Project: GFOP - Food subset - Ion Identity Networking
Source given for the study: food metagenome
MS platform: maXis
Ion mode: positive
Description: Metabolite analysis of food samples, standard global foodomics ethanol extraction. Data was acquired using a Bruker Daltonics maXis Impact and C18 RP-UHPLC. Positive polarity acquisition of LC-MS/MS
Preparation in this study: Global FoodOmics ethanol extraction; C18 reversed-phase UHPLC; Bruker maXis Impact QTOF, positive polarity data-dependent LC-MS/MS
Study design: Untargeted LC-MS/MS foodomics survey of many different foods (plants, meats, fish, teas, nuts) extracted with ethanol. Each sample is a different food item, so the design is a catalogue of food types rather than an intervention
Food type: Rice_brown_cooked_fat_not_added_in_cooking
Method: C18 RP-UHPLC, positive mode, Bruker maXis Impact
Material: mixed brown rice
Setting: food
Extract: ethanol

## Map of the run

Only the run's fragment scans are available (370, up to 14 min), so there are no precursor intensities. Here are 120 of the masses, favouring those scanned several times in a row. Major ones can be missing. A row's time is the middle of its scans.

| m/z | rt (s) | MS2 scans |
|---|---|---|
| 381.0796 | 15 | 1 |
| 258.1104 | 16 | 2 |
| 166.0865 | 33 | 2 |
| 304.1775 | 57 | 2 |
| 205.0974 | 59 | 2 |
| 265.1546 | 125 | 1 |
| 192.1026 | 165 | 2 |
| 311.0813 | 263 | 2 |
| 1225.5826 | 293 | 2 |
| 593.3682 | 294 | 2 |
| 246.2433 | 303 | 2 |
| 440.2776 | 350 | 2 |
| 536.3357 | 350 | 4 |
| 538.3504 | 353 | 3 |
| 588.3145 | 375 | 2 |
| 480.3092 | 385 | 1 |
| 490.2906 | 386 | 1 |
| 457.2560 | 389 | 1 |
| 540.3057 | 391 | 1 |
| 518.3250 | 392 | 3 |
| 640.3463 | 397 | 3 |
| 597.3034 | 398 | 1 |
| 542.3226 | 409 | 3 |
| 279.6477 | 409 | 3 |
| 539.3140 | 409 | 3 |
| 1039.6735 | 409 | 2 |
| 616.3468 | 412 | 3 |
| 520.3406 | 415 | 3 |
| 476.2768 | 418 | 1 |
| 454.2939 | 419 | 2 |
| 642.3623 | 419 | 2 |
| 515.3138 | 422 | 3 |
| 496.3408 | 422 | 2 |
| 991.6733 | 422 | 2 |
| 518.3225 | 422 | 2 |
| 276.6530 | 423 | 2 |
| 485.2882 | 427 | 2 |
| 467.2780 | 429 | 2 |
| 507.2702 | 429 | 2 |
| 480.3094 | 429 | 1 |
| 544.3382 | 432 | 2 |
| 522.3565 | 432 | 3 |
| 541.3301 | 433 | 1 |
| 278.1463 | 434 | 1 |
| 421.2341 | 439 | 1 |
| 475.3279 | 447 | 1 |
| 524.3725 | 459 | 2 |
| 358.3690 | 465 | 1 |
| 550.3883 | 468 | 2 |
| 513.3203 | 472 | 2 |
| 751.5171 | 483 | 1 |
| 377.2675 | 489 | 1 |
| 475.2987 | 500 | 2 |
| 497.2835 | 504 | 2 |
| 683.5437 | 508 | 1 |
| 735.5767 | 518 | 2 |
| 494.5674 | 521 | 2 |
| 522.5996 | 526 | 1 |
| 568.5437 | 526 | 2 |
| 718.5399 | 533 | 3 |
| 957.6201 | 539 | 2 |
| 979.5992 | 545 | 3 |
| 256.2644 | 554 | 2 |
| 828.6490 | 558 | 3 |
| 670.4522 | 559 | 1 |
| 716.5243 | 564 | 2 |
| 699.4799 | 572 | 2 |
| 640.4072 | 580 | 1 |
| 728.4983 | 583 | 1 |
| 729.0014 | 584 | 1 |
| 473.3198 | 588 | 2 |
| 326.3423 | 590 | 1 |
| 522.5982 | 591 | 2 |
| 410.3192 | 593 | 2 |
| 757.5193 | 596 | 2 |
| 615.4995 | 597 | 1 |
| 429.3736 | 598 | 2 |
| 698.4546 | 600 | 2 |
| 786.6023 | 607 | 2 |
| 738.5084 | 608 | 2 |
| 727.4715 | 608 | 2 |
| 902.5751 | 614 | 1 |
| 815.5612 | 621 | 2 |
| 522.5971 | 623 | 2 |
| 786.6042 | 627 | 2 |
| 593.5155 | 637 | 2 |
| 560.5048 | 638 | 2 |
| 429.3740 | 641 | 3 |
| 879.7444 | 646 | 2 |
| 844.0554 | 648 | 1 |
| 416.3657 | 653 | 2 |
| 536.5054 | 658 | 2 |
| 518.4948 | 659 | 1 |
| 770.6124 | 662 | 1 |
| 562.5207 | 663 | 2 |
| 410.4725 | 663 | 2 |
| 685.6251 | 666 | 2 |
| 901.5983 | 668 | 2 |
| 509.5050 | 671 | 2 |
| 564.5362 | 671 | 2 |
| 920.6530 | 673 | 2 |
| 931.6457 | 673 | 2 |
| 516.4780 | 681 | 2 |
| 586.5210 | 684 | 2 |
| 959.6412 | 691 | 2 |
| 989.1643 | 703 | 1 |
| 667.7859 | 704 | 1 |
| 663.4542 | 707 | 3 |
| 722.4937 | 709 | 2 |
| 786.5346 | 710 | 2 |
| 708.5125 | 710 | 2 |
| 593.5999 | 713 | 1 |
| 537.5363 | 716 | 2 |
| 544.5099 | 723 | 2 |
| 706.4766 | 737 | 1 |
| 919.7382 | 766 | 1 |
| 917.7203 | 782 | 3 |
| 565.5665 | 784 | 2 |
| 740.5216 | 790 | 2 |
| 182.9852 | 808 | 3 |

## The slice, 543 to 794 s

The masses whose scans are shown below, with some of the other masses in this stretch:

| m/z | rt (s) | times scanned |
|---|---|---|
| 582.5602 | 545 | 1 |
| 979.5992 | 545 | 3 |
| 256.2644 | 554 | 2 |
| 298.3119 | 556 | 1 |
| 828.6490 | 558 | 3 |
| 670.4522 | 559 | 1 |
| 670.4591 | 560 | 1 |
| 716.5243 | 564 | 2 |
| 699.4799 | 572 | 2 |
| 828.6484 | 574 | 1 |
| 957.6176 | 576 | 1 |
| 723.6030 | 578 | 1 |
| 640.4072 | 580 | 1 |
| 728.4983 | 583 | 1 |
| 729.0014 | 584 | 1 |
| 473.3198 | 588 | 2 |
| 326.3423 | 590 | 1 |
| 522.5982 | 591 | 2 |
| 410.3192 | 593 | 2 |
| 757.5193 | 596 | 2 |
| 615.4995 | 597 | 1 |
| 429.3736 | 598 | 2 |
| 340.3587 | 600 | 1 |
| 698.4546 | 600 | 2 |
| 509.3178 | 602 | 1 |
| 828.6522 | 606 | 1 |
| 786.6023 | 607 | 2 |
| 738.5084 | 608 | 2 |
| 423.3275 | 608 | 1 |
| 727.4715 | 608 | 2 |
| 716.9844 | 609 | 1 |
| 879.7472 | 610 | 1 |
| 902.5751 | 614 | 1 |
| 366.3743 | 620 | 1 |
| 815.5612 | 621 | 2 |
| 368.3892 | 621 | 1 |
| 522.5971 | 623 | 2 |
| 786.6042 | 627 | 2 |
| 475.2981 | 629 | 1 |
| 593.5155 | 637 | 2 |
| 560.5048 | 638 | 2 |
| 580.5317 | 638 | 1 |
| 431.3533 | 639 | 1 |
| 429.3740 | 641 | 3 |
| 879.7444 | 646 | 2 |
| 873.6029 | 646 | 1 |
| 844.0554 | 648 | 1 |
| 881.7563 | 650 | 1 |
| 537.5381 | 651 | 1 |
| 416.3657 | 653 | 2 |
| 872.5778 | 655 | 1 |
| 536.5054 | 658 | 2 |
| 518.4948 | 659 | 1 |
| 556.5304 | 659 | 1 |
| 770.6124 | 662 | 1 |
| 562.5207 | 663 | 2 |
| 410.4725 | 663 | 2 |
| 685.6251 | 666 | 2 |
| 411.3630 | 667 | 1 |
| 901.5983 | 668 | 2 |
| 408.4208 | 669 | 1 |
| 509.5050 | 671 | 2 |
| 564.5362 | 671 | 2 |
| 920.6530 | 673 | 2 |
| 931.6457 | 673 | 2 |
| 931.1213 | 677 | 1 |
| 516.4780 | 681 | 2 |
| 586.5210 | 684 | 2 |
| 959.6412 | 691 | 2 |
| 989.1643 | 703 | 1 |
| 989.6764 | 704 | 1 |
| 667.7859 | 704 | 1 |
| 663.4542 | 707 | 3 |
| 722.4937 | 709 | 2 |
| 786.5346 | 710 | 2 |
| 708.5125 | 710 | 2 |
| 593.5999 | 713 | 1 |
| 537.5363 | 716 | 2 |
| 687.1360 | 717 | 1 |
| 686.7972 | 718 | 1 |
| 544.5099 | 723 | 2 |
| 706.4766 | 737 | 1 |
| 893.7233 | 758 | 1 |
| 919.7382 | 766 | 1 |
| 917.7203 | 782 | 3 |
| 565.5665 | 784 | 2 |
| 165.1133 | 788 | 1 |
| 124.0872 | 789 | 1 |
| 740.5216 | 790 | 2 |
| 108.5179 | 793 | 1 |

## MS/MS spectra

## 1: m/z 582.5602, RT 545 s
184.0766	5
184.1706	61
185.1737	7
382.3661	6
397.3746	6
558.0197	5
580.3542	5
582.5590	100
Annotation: Candidate ion formulas, none certain: C40H72NO+ 0.27. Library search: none.

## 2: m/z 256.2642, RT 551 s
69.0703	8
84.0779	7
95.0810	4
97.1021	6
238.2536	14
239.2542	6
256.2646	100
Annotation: Ion C16H34NO+, likely [M+H]+ of C16H33NO; structure open. Confidence 0.74.
Assigned peaks: 69.0703 = C5H9+; 97.1021 = C7H13+; 238.2536 = C16H32N+; 256.2646 = C16H34NO+ precursor

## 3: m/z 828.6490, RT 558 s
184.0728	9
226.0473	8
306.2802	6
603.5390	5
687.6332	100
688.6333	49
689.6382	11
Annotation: Ion formula C47H91NO8P+; adduct and structure open. Confidence 0.99. Class: Glycerophospholipids.
Assigned peaks: 226.0473 = C6H13NO6P+; 306.2802 = C20H36NO+; 603.5390 = C39H71O4+; 687.6332 = C45H83O4+

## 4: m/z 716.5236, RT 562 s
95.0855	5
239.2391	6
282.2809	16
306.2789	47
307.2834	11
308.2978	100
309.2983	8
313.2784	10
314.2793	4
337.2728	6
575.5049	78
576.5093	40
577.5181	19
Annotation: PE 34:2, C39H74NO8P, [M+H]+; phosphatidylethanolamine by its class-specific fragments. Sum composition; the individual chains are not resolved.
Assigned peaks: 95.0855 = C7H11+; 239.2391 = C16H31O+; 282.2809 = C18H36NO+; 306.2789 = C20H36NO+; 313.2784 = C22H35N+•; 575.5049 = C37H67O4+; 577.5181 = C37H69O4+

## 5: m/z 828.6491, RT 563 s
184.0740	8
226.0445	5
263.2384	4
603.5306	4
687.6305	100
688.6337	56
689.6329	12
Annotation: Ion formula C47H91NO8P+; adduct and structure open. Confidence 0.99.
Assigned peaks: 184.0740 = C5H15NO4P+; 263.2384 = C18H31O+; 687.6305 = C45H83O4+

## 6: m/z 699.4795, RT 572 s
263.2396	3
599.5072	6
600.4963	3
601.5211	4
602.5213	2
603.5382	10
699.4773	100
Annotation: Best ion formula, uncertain: C39H70O8P+. The selected precursor is its M+2 isotope peak.

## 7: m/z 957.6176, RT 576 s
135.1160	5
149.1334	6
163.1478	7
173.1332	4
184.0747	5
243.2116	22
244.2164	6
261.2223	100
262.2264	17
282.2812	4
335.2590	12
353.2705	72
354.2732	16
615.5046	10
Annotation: Fragments with one fitting formula: 163.1478 C12H19+, 149.1334 C11H17+. No formula scored well. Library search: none.

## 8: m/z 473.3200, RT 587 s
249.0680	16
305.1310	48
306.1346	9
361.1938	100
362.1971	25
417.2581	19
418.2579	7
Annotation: Ion C29H46O3P+, likely [M+H]+ of C29H45O3P; structure open. Confidence 0.94.
Possible structures for C29H45O3P [M+H]+ (probability): 0.25 CC(C)(C)c1ccc(OP(C)(=O)Oc2ccc(C(C)(C)C)cc2C(C)(C)C)c(C(C)(C)C)c1; 0.14 bis(2,4-ditert-butylphenyl) methyl phosphite, COP(Oc1ccc(C(C)(C)C)cc1C(C)(C)C)Oc1ccc(C(C)(C)C)cc1C(C)(C)C; 0.11 Cc1cc(C(C)(C)C)c(OP(O)Oc2ccc(C(C)(C)C)cc2C(C)(C)C)c(C(C)(C)C)c1; 0.50 none of these
Assigned peaks: 249.0680 = C13H14O3P+; 305.1310 = C17H22O3P+; 361.1938 = C21H30O3P+; 417.2581 = C25H38O3P+

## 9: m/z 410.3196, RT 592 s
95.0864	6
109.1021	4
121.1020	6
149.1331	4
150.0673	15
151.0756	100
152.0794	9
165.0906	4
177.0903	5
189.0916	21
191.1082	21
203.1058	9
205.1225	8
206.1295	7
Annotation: Fragments with one fitting formula: 121.1020 C9H13+, 95.0864 C7H11+. No formula scored well. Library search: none.

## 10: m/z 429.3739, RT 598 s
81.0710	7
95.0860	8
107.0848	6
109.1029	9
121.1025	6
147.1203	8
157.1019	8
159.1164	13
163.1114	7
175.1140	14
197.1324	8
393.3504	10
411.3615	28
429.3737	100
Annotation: Ion formula C29H49O2+; adduct and structure open. A better scan would help confirm this. Confidence 0.97.
Assigned peaks: 81.0710 = C6H9+; 95.0860 = C7H11+; 121.1025 = C9H13+; 157.1019 = C12H13+; 159.1164 = C12H15+; 163.1114 = C11H15O+; 197.1324 = C15H17+; 411.3615 = C29H47O+; 429.3737 = C29H49O2+ precursor

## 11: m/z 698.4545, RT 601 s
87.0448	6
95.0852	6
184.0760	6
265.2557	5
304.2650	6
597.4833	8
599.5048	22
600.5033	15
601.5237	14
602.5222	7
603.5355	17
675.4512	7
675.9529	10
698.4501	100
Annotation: Fragments with one fitting formula: 95.0852 C7H11+, 87.0448 C4H7O2+. No formula scored well. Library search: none.

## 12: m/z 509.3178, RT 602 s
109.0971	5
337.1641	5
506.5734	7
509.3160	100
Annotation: Ion formula C30H47NaO3P+; adduct and structure open. Another ion of the same compound would help confirm this.

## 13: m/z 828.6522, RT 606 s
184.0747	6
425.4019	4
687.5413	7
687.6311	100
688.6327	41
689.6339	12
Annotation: Ion formula C47H91NO8P+; adduct and structure open. Confidence 0.99.
Assigned peaks: 184.0747 = C5H15NO4P+; 425.4019 = C27H53O3+; 687.6311 = C45H83O4+

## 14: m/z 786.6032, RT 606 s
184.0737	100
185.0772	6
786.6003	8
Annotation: Ion formula C44H85NO8P+; adduct and structure open. Confidence 1.00.
Assigned peaks: 184.0737 = C5H15NO4P+; 786.6003 = C44H85NO8P+ precursor

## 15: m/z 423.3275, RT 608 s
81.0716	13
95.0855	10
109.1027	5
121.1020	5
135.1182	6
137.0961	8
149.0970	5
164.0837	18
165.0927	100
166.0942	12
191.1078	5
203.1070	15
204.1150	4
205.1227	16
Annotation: Fragments with one fitting formula: 149.0970 C10H13O+, 95.0855 C7H11+. No formula scored well. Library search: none.

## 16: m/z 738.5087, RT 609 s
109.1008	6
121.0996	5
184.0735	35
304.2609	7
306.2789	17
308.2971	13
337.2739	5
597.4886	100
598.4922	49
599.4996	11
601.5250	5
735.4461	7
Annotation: Ion formula C41H73NO8P+; adduct and structure open. Confidence 1.00.
Assigned peaks: 109.1008 = C8H13+; 184.0735 = C5H15NO4P+; 306.2789 = C20H36NO+; 308.2971 = C20H38NO+; 337.2739 = C21H37O3+

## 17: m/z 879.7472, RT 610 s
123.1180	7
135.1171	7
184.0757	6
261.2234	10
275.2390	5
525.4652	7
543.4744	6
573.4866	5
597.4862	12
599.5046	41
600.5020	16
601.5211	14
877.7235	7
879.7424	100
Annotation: Ion C57H99O6+, likely [M+H]+ of C57H98O6; structure open. Confidence 0.81.
Assigned peaks: 123.1180 = C9H15+; 135.1171 = C10H15+; 261.2234 = C18H29O+; 275.2390 = C19H31O+; 573.4866 = C37H65O4+; 599.5046 = C39H67O4+; 601.5211 = C39H69O4+; 879.7424 = C57H99O6+ precursor

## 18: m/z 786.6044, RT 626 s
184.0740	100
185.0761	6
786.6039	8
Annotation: Ion formula C44H85NO8P+; adduct and structure open. Confidence 1.00. Class: Glycerophospholipids.
Assigned peaks: 184.0740 = C5H15NO4P+; 786.6039 = C44H85NO8P+ precursor

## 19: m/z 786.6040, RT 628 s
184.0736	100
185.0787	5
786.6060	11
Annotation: PC 36:2, C44H84NO8P, [M+H]+; phosphatidylcholine by its class-specific fragments. Only the total of carbons and double bonds is known.
Assigned peaks: 184.0736 = C5H15NO4P+; 786.6060 = C44H85NO8P+ precursor

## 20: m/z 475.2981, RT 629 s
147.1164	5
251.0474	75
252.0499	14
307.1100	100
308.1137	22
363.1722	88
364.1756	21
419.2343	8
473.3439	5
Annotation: Ion C28H44O4P+, likely [M+H]+ of C28H43O4P; structure open. Confidence 0.90. Class: Organic phosphoric acids and derivatives.
Assigned peaks: 147.1164 = C11H15+; 251.0474 = C12H12O4P+; 307.1100 = C16H20O4P+; 363.1722 = C20H28O4P+; 419.2343 = C24H36O4P+

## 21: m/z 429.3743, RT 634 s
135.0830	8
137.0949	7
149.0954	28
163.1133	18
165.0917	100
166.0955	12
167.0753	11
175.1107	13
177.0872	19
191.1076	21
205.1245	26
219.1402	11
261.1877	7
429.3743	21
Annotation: Ion formula C29H49O2+; adduct and structure open. A better scan would help confirm this. Confidence 0.94.
Assigned peaks: 163.1133 = C11H15O+; 165.0917 = C10H13O2+; 191.1076 = C12H15O2+; 429.3743 = C29H49O2+ precursor

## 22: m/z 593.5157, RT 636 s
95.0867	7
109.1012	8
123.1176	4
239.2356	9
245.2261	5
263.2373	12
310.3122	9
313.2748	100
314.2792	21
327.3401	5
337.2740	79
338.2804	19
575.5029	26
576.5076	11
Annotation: Best ion formula, uncertain: C37H69O5+.
Assigned peaks: 95.0867 = C7H11+; 109.1012 = C8H13+; 123.1176 = C9H15+; 245.2261 = C18H29+; 263.2373 = C18H31O+; 313.2748 = C19H37O3+; 337.2740 = C21H37O3+; 575.5029 = C37H67O4+

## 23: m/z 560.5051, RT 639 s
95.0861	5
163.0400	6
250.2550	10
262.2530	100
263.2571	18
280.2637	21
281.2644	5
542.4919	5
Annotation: Tentatively the lipid Cer 36:4;O2 (C36H65NO3, [M+H]+). Confidence 0.50.
Assigned peaks: 95.0861 = C7H11+; 163.0400 = C9H7O3+; 250.2550 = C17H32N+; 262.2530 = C18H32N+; 280.2637 = C18H34NO+

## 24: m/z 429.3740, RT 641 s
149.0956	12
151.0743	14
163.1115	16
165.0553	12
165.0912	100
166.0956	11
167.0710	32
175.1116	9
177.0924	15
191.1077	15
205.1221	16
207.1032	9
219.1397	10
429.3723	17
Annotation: Ion formula C29H49O2+; adduct and structure open. Confidence 0.94. Class: Prenol lipids. A better scan would help confirm this.
Assigned peaks: 149.0956 = C10H13O+; 163.1115 = C11H15O+; 165.0912 = C10H13O2+; 175.1116 = C12H15O+; 177.0924 = C11H13O2+; 191.1077 = C12H15O2+; 205.1221 = C13H17O2+; 219.1397 = C14H19O2+; 429.3723 = C29H49O2+ precursor

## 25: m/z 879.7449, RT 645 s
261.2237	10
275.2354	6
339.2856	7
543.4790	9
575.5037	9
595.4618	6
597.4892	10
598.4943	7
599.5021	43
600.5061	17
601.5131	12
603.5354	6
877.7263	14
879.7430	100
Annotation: Best ion formula, uncertain: C57H99O6+.
Assigned peaks: 261.2237 = C18H29O+; 543.4790 = C36H63O3+; 575.5037 = C37H67O4+; 597.4892 = C39H65O4+; 598.4943 = C39H66O4+•; 599.5021 = C39H67O4+; 603.5354 = C39H71O4+; 879.7430 = C57H99O6+ precursor

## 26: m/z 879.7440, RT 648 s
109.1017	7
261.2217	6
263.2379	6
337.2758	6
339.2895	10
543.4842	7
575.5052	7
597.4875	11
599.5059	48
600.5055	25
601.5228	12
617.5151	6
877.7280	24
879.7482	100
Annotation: Best ion formula, uncertain: C57H99O6+.
Assigned peaks: 109.1017 = C8H13+; 261.2217 = C18H29O+; 263.2379 = C18H31O+; 337.2758 = C21H37O3+; 339.2895 = C21H39O3+; 575.5052 = C37H67O4+; 597.4875 = C39H65O4+; 599.5059 = C39H67O4+; 601.5228 = C39H69O4+; 617.5151 = C39H69O5+; 879.7482 = C57H99O6+ precursor

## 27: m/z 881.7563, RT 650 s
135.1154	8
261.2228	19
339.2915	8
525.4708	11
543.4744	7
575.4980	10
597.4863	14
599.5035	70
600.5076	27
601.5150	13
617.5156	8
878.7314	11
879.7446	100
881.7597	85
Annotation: Best ion formula, uncertain: C57H99O6+.

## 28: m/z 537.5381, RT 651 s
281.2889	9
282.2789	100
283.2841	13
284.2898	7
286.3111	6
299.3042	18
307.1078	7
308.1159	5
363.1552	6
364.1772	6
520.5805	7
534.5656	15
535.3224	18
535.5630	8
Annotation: Candidate ion formulas, none certain: C34H69N2O2+ 0.09. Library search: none.

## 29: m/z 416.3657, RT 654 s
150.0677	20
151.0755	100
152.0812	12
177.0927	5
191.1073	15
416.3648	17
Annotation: Candidate ion formulas, none certain: C24H51NO2P+ 0.13. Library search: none.

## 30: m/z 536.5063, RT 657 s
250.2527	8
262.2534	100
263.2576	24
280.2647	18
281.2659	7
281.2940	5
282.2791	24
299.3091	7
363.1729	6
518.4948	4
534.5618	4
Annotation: Ion C34H66NO3+, likely [M+H]+ of C34H65NO3; structure open. Confidence 0.96.
Assigned peaks: 250.2527 = C17H32N+; 262.2534 = C18H32N+; 280.2647 = C18H34NO+; 282.2791 = C18H36NO+; 518.4948 = C34H64NO2+

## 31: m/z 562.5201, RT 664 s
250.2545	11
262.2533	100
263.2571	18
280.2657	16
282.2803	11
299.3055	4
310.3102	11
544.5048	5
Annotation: Probably Cer 36:3;O2, C36H67NO3, as [M+H]+. Confidence 0.77.
Assigned peaks: 250.2545 = C17H32N+; 262.2533 = C18H32N+; 280.2657 = C18H34NO+; 282.2803 = C18H36NO+; 310.3102 = C20H40NO+

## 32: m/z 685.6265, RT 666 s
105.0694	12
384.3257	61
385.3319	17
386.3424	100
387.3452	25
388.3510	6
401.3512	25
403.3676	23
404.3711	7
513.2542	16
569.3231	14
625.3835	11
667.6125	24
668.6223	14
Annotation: Candidate ion formulas, none certain: C44H81N2O3+ 0.75. Top candidate: [M+H]+ of C44H80N2O3. If C44H81N2O3+: peaks explained: 667.6125 C44H79N2O2+, 403.3676 C26H47N2O+, 386.3424 C26H44NO+, 384.3257 C26H42NO+, 105.0694 C8H9+. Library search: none.

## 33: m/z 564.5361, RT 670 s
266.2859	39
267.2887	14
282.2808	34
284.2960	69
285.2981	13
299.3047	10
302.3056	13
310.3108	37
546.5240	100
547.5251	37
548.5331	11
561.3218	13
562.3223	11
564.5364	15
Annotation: Ion C36H70NO3+, likely [M+H]+ of C36H69NO3; structure open. Confidence 0.97. Class: Sphingolipids.
Assigned peaks: 266.2859 = C18H36N+; 282.2808 = C18H36NO+; 284.2960 = C18H38NO+; 302.3056 = C18H40NO2+; 310.3108 = C20H40NO+; 546.5240 = C36H68NO2+; 564.5364 = C36H70NO3+ precursor

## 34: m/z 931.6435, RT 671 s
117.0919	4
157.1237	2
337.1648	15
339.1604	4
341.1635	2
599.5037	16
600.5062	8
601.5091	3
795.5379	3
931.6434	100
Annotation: Fragments with one fitting formula: 157.1237 C9H17O2+, 117.0919 C6H13O2+. No formula scored well. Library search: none.

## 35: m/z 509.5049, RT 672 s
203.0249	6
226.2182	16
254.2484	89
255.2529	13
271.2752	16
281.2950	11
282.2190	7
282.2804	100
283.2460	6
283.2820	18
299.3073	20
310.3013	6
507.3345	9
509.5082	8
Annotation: Ion C32H65N2O2+, likely [M+H]+ of C32H64N2O2; structure open. Confidence 0.93. Class: Fatty Acyls.
Possible structures for C32H64N2O2 [M+H]+ (probability): 0.50 N-[2-(tetradecanoylamino)ethyl]hexadecanamide, CCCCCCCCCCCCCCCC(=O)NCCNC(=O)CCCCCCCCCCCCC; 0.50 none of these
Assigned peaks: 226.2182 = C14H28NO+; 254.2484 = C16H32NO+; 271.2752 = C16H35N2O+; 281.2950 = C18H37N2+; 282.2804 = C18H36NO+; 299.3073 = C18H39N2O+; 509.5082 = C32H65N2O2+ precursor

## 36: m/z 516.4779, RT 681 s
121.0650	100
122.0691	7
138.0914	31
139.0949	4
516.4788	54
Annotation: [M+H]+ of C34H61NO2; a weak lead is N-[2-(4-hydroxyphenyl)ethyl]hexacosanamide, CCCCCCCCCCCCCCCCCCCCCCCCCC(=O)NCCc1ccc(O)cc1 or something close to it. Confidence 0.57. Class: Phenols.
Assigned peaks: 121.0650 = C8H9O+; 138.0914 = C8H12NO+; 516.4788 = C34H62NO2+ precursor

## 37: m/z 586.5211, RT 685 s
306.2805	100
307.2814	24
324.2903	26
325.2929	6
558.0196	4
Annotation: Ion C38H68NO3+, likely [M+H]+ of C38H67NO3; structure open. Confidence 0.94. Class: Fatty Acyls.
Possible structures for C38H67NO3 [M+H]+ (probability): 0.18 CCCCCC=CCC=CCCCCCCCC(=O)NCCOC(=O)CCCCCCCC=CCC=CCCCCC (in silico); 0.04 CCCCCC=CCC=CCCCCCCCC(=O)N(CCO)C(=O)CCCCCCCC=CCC=CCCCCC; 0.78 none of these
Assigned peaks: 306.2805 = C20H36NO+; 324.2903 = C20H38NO2+

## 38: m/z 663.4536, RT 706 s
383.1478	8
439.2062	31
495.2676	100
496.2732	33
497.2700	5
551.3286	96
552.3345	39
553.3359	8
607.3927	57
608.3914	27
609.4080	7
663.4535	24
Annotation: Putatively Tris(2,4-di-tert-butylphenyl)phosphate (C42H63O4P, [M+H]+): CC(C)(C)c1ccc(OP(=O)(Oc2ccc(C(C)(C)C)cc2C(C)(C)C)Oc2ccc(C(C)(C)C)cc2C(C)(C)C)c(C(C)(C)C)c1 Isomers are not excluded.
Assigned peaks: 439.2062 = C26H32O4P+; 495.2676 = C30H40O4P+; 551.3286 = C34H48O4P+; 607.3927 = C38H56O4P+; 663.4535 = C42H64O4P+ precursor

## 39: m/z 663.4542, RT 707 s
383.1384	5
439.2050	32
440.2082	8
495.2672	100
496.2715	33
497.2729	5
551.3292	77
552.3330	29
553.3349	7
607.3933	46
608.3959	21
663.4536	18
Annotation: Putatively Tris(2,4-di-tert-butylphenyl)phosphate (C42H63O4P, [M+H]+): CC(C)(C)c1ccc(OP(=O)(Oc2ccc(C(C)(C)C)cc2C(C)(C)C)Oc2ccc(C(C)(C)C)cc2C(C)(C)C)c(C(C)(C)C)c1.
Assigned peaks: 439.2050 = C26H32O4P+; 495.2672 = C30H40O4P+; 551.3292 = C34H48O4P+; 607.3933 = C38H56O4P+; 663.4536 = C42H64O4P+ precursor

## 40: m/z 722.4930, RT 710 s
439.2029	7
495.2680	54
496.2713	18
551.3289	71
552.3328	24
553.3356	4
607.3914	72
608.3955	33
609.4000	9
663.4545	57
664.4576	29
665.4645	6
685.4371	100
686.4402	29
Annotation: No formula scored well. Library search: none.

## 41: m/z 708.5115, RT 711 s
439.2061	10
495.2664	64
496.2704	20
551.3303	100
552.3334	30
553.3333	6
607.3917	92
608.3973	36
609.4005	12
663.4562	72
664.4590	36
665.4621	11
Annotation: Mass differences fit C2H7N to 663.4562. Candidate ion formulas, none certain: C37H76NO7P2+ 0.24. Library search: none.

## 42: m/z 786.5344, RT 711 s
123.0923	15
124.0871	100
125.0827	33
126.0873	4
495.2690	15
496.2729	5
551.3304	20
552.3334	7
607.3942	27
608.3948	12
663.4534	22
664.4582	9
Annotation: Best ion formula, uncertain: C42H77NO10P+. A better scan would help confirm this.

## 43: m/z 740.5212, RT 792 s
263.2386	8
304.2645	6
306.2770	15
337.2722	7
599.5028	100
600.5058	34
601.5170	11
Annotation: [M+H]+ of PE 36:4, C41H74NO8P (rule-based lipid annotation).
Assigned peaks: 263.2386 = C18H31O+; 304.2645 = C20H34NO+; 599.5028 = C39H67O4+

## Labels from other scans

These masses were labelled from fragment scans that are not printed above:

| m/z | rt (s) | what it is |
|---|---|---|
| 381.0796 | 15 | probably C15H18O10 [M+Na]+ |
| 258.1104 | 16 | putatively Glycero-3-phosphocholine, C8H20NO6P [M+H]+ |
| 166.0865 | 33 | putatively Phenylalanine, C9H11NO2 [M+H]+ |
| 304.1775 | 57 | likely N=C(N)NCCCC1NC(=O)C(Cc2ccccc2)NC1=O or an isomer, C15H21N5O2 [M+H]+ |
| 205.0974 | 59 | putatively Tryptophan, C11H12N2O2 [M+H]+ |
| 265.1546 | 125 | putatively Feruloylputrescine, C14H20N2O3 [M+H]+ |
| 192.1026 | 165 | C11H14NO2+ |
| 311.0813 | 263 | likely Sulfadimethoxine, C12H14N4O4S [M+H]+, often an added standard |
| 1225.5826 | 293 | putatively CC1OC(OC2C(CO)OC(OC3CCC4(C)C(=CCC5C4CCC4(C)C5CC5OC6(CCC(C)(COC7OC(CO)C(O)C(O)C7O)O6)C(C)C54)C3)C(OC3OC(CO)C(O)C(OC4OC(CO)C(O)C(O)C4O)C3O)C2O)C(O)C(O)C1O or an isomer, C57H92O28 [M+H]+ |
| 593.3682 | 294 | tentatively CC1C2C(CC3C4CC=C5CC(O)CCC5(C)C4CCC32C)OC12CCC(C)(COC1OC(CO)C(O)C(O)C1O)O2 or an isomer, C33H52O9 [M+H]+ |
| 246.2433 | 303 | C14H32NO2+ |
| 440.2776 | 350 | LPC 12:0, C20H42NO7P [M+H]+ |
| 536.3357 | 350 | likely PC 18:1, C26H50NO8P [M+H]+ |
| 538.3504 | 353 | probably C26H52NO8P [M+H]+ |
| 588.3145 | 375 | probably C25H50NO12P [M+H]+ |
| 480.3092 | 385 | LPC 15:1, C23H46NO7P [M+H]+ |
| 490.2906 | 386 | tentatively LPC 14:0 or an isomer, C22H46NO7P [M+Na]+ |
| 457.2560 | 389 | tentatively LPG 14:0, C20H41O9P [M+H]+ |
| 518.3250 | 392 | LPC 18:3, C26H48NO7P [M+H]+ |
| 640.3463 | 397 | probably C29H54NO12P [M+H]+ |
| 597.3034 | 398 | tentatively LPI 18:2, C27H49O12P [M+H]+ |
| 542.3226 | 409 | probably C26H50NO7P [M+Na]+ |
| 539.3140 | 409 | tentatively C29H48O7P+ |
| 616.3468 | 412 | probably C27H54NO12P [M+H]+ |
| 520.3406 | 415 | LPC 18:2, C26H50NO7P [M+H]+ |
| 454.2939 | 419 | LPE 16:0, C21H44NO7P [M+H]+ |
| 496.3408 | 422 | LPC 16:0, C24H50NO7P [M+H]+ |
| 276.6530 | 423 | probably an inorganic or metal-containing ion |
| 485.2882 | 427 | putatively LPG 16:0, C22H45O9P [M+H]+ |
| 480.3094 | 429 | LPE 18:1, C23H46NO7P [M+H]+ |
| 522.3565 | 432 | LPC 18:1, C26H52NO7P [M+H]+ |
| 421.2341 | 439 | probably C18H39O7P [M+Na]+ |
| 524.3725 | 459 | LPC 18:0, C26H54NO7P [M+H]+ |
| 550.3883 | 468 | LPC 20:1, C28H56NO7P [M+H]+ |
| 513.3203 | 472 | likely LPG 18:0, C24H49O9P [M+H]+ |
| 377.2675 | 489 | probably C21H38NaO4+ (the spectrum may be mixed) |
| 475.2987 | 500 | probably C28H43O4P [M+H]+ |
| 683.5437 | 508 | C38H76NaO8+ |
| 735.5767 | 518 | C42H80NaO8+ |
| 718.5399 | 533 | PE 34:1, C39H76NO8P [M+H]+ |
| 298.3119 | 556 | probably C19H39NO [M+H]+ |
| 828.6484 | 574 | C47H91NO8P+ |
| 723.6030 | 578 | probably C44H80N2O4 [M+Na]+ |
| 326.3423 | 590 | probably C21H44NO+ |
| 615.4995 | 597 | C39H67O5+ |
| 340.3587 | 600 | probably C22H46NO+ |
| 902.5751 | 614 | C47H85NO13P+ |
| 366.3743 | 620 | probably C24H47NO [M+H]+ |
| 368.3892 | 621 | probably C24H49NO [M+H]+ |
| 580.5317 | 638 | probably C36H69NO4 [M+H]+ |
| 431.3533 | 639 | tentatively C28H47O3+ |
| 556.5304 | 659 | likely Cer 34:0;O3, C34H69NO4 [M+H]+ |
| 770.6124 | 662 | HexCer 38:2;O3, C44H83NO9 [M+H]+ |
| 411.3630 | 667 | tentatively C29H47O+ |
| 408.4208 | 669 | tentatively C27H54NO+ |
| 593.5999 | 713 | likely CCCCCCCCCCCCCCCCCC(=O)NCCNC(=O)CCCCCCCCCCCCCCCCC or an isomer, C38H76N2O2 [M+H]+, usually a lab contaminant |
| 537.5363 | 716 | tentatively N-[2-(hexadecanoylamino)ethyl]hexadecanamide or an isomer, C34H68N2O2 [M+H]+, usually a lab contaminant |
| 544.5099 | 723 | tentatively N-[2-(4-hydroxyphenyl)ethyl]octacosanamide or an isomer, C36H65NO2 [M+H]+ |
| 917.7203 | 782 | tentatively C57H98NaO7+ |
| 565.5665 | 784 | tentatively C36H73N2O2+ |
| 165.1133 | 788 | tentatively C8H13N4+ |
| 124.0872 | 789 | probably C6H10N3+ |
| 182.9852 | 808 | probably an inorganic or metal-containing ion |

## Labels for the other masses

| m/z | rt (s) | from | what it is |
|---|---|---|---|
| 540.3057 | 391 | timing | probably [M+Na]+ of the molecule that gives 518.3250 (LPC 18:3) |
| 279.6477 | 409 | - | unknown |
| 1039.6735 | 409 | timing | probably [2M+H]+ of the molecule that gives 542.3226 (C26H50NO7P) |
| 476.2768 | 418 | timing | probably [M+Na]+ of the molecule that gives 454.2939 (LPE 16:0) |
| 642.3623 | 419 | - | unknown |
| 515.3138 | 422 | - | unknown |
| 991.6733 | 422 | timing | probably [2M+H]+ of the molecule that gives 496.3408 (LPC 16:0) |
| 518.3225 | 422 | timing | probably [M+Na]+ of the molecule that gives 496.3408 (LPC 16:0) |
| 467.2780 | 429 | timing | probably [M+H-H2O]+ of the molecule that gives 485.2882 (putatively LPG 16:0) |
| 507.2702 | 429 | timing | probably [M+Na]+ of the molecule that gives 485.2882 (putatively LPG 16:0) |
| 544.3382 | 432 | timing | probably [M+Na]+ of the molecule that gives 522.3565 (LPC 18:1) |
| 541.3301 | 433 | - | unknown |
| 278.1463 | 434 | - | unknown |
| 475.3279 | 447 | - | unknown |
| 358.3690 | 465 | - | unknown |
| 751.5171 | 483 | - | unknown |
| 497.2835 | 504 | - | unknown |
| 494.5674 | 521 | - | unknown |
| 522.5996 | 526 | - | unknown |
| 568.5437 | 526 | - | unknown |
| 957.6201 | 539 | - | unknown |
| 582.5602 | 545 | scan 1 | unknown |
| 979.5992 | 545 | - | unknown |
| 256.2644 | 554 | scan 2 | probably C16H33NO [M+H]+ |
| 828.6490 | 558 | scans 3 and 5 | C47H91NO8P+ |
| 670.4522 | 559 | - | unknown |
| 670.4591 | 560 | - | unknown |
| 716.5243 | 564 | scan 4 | PE 34:2, C39H74NO8P [M+H]+ |
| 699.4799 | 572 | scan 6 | perhaps an isotope peak of C39H70O8P+ |
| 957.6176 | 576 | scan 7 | unknown |
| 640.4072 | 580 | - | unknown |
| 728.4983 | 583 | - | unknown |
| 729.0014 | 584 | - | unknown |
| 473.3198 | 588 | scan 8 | probably C29H45O3P [M+H]+ |
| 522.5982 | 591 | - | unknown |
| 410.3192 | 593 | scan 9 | unknown |
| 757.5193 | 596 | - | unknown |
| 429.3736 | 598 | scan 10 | probably C29H49O2+ |
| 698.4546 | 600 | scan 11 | unknown |
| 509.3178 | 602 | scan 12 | probably C30H47NaO3P+ |
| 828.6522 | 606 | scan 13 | C47H91NO8P+ |
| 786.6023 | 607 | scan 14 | C44H85NO8P+ |
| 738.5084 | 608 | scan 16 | C41H73NO8P+ |
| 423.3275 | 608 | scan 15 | unknown |
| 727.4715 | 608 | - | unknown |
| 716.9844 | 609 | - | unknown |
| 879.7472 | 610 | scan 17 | probably C57H98O6 [M+H]+ |
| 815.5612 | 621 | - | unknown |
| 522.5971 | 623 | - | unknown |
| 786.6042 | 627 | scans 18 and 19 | PC 36:2, C44H84NO8P [M+H]+ |
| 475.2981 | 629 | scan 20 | probably C28H43O4P [M+H]+ |
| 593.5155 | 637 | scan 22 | tentatively C37H69O5+ |
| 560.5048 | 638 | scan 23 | tentatively Cer 36:4;O2, C36H65NO3 [M+H]+ |
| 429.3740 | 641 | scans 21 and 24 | probably C29H49O2+ |
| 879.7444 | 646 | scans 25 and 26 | tentatively C57H99O6+ |
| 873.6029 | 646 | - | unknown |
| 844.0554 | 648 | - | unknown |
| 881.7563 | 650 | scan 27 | perhaps an isotope peak of C57H99O6+ |
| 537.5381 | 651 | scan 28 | unknown |
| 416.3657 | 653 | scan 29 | unknown |
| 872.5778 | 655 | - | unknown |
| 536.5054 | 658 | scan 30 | probably C34H65NO3 [M+H]+ |
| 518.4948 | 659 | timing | probably [M+H-H2O]+ of the molecule that gives 536.5054 (C34H65NO3) |
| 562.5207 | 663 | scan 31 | likely Cer 36:3;O2, C36H67NO3 [M+H]+ |
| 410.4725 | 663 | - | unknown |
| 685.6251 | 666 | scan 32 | unknown |
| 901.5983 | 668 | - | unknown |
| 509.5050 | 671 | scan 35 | probably C32H64N2O2 [M+H]+ |
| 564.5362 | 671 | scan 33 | probably C36H69NO3 [M+H]+ |
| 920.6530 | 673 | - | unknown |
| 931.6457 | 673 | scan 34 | unknown |
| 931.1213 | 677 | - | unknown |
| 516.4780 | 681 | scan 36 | tentatively N-[2-(4-hydroxyphenyl)ethyl]hexacosanamide or an isomer, C34H61NO2 [M+H]+ |
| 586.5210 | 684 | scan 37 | probably C38H67NO3 [M+H]+ |
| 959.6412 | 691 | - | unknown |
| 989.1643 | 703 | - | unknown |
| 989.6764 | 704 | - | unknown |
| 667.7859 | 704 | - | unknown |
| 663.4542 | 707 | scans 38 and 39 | putatively Tris(2,4-di-tert-butylphenyl)phosphate, C42H63O4P [M+H]+, usually a lab contaminant |
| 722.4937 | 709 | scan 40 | unknown |
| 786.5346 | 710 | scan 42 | tentatively C42H77NO10P+ |
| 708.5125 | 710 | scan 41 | unknown |
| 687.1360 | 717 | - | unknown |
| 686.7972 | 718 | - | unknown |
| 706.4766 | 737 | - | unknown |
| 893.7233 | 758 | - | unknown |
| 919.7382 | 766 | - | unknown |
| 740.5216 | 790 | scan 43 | PE 36:4, C41H74NO8P [M+H]+ |
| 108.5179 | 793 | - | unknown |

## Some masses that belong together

- At 392 s, 2 masses probably come from one molecule, LPC 18:3 (C26H48NO7P): 518.3250 [M+H]+ and 540.3057 [M+Na]+.
- At 409 s, 2 masses probably come from one molecule, C26H50NO7P: 542.3226 [M+Na]+ and 1039.6735 [2M+H]+.
- At 419 s, 2 masses probably come from one molecule, LPE 16:0 (C21H44NO7P): 454.2939 [M+H]+ and 476.2768 [M+Na]+.
- At 422 s, 3 masses probably come from one molecule, LPC 16:0 (C24H50NO7P): 496.3408 [M+H]+, 518.3225 [M+Na]+ and 991.6733 [2M+H]+.
- At 427 s, 3 masses probably come from one molecule, putatively LPG 16:0 (C22H45O9P): 485.2882 [M+H]+, 507.2702 [M+Na]+ and 467.2780 [M+H-H2O]+.
- At 432 s, 2 masses probably come from one molecule, LPC 18:1 (C26H52NO7P): 522.3565 [M+H]+ and 544.3382 [M+Na]+.
- At 658 s, 2 masses probably come from one molecule, C34H65NO3: 536.5054 [M+H]+ and 518.4948 [M+H-H2O]+.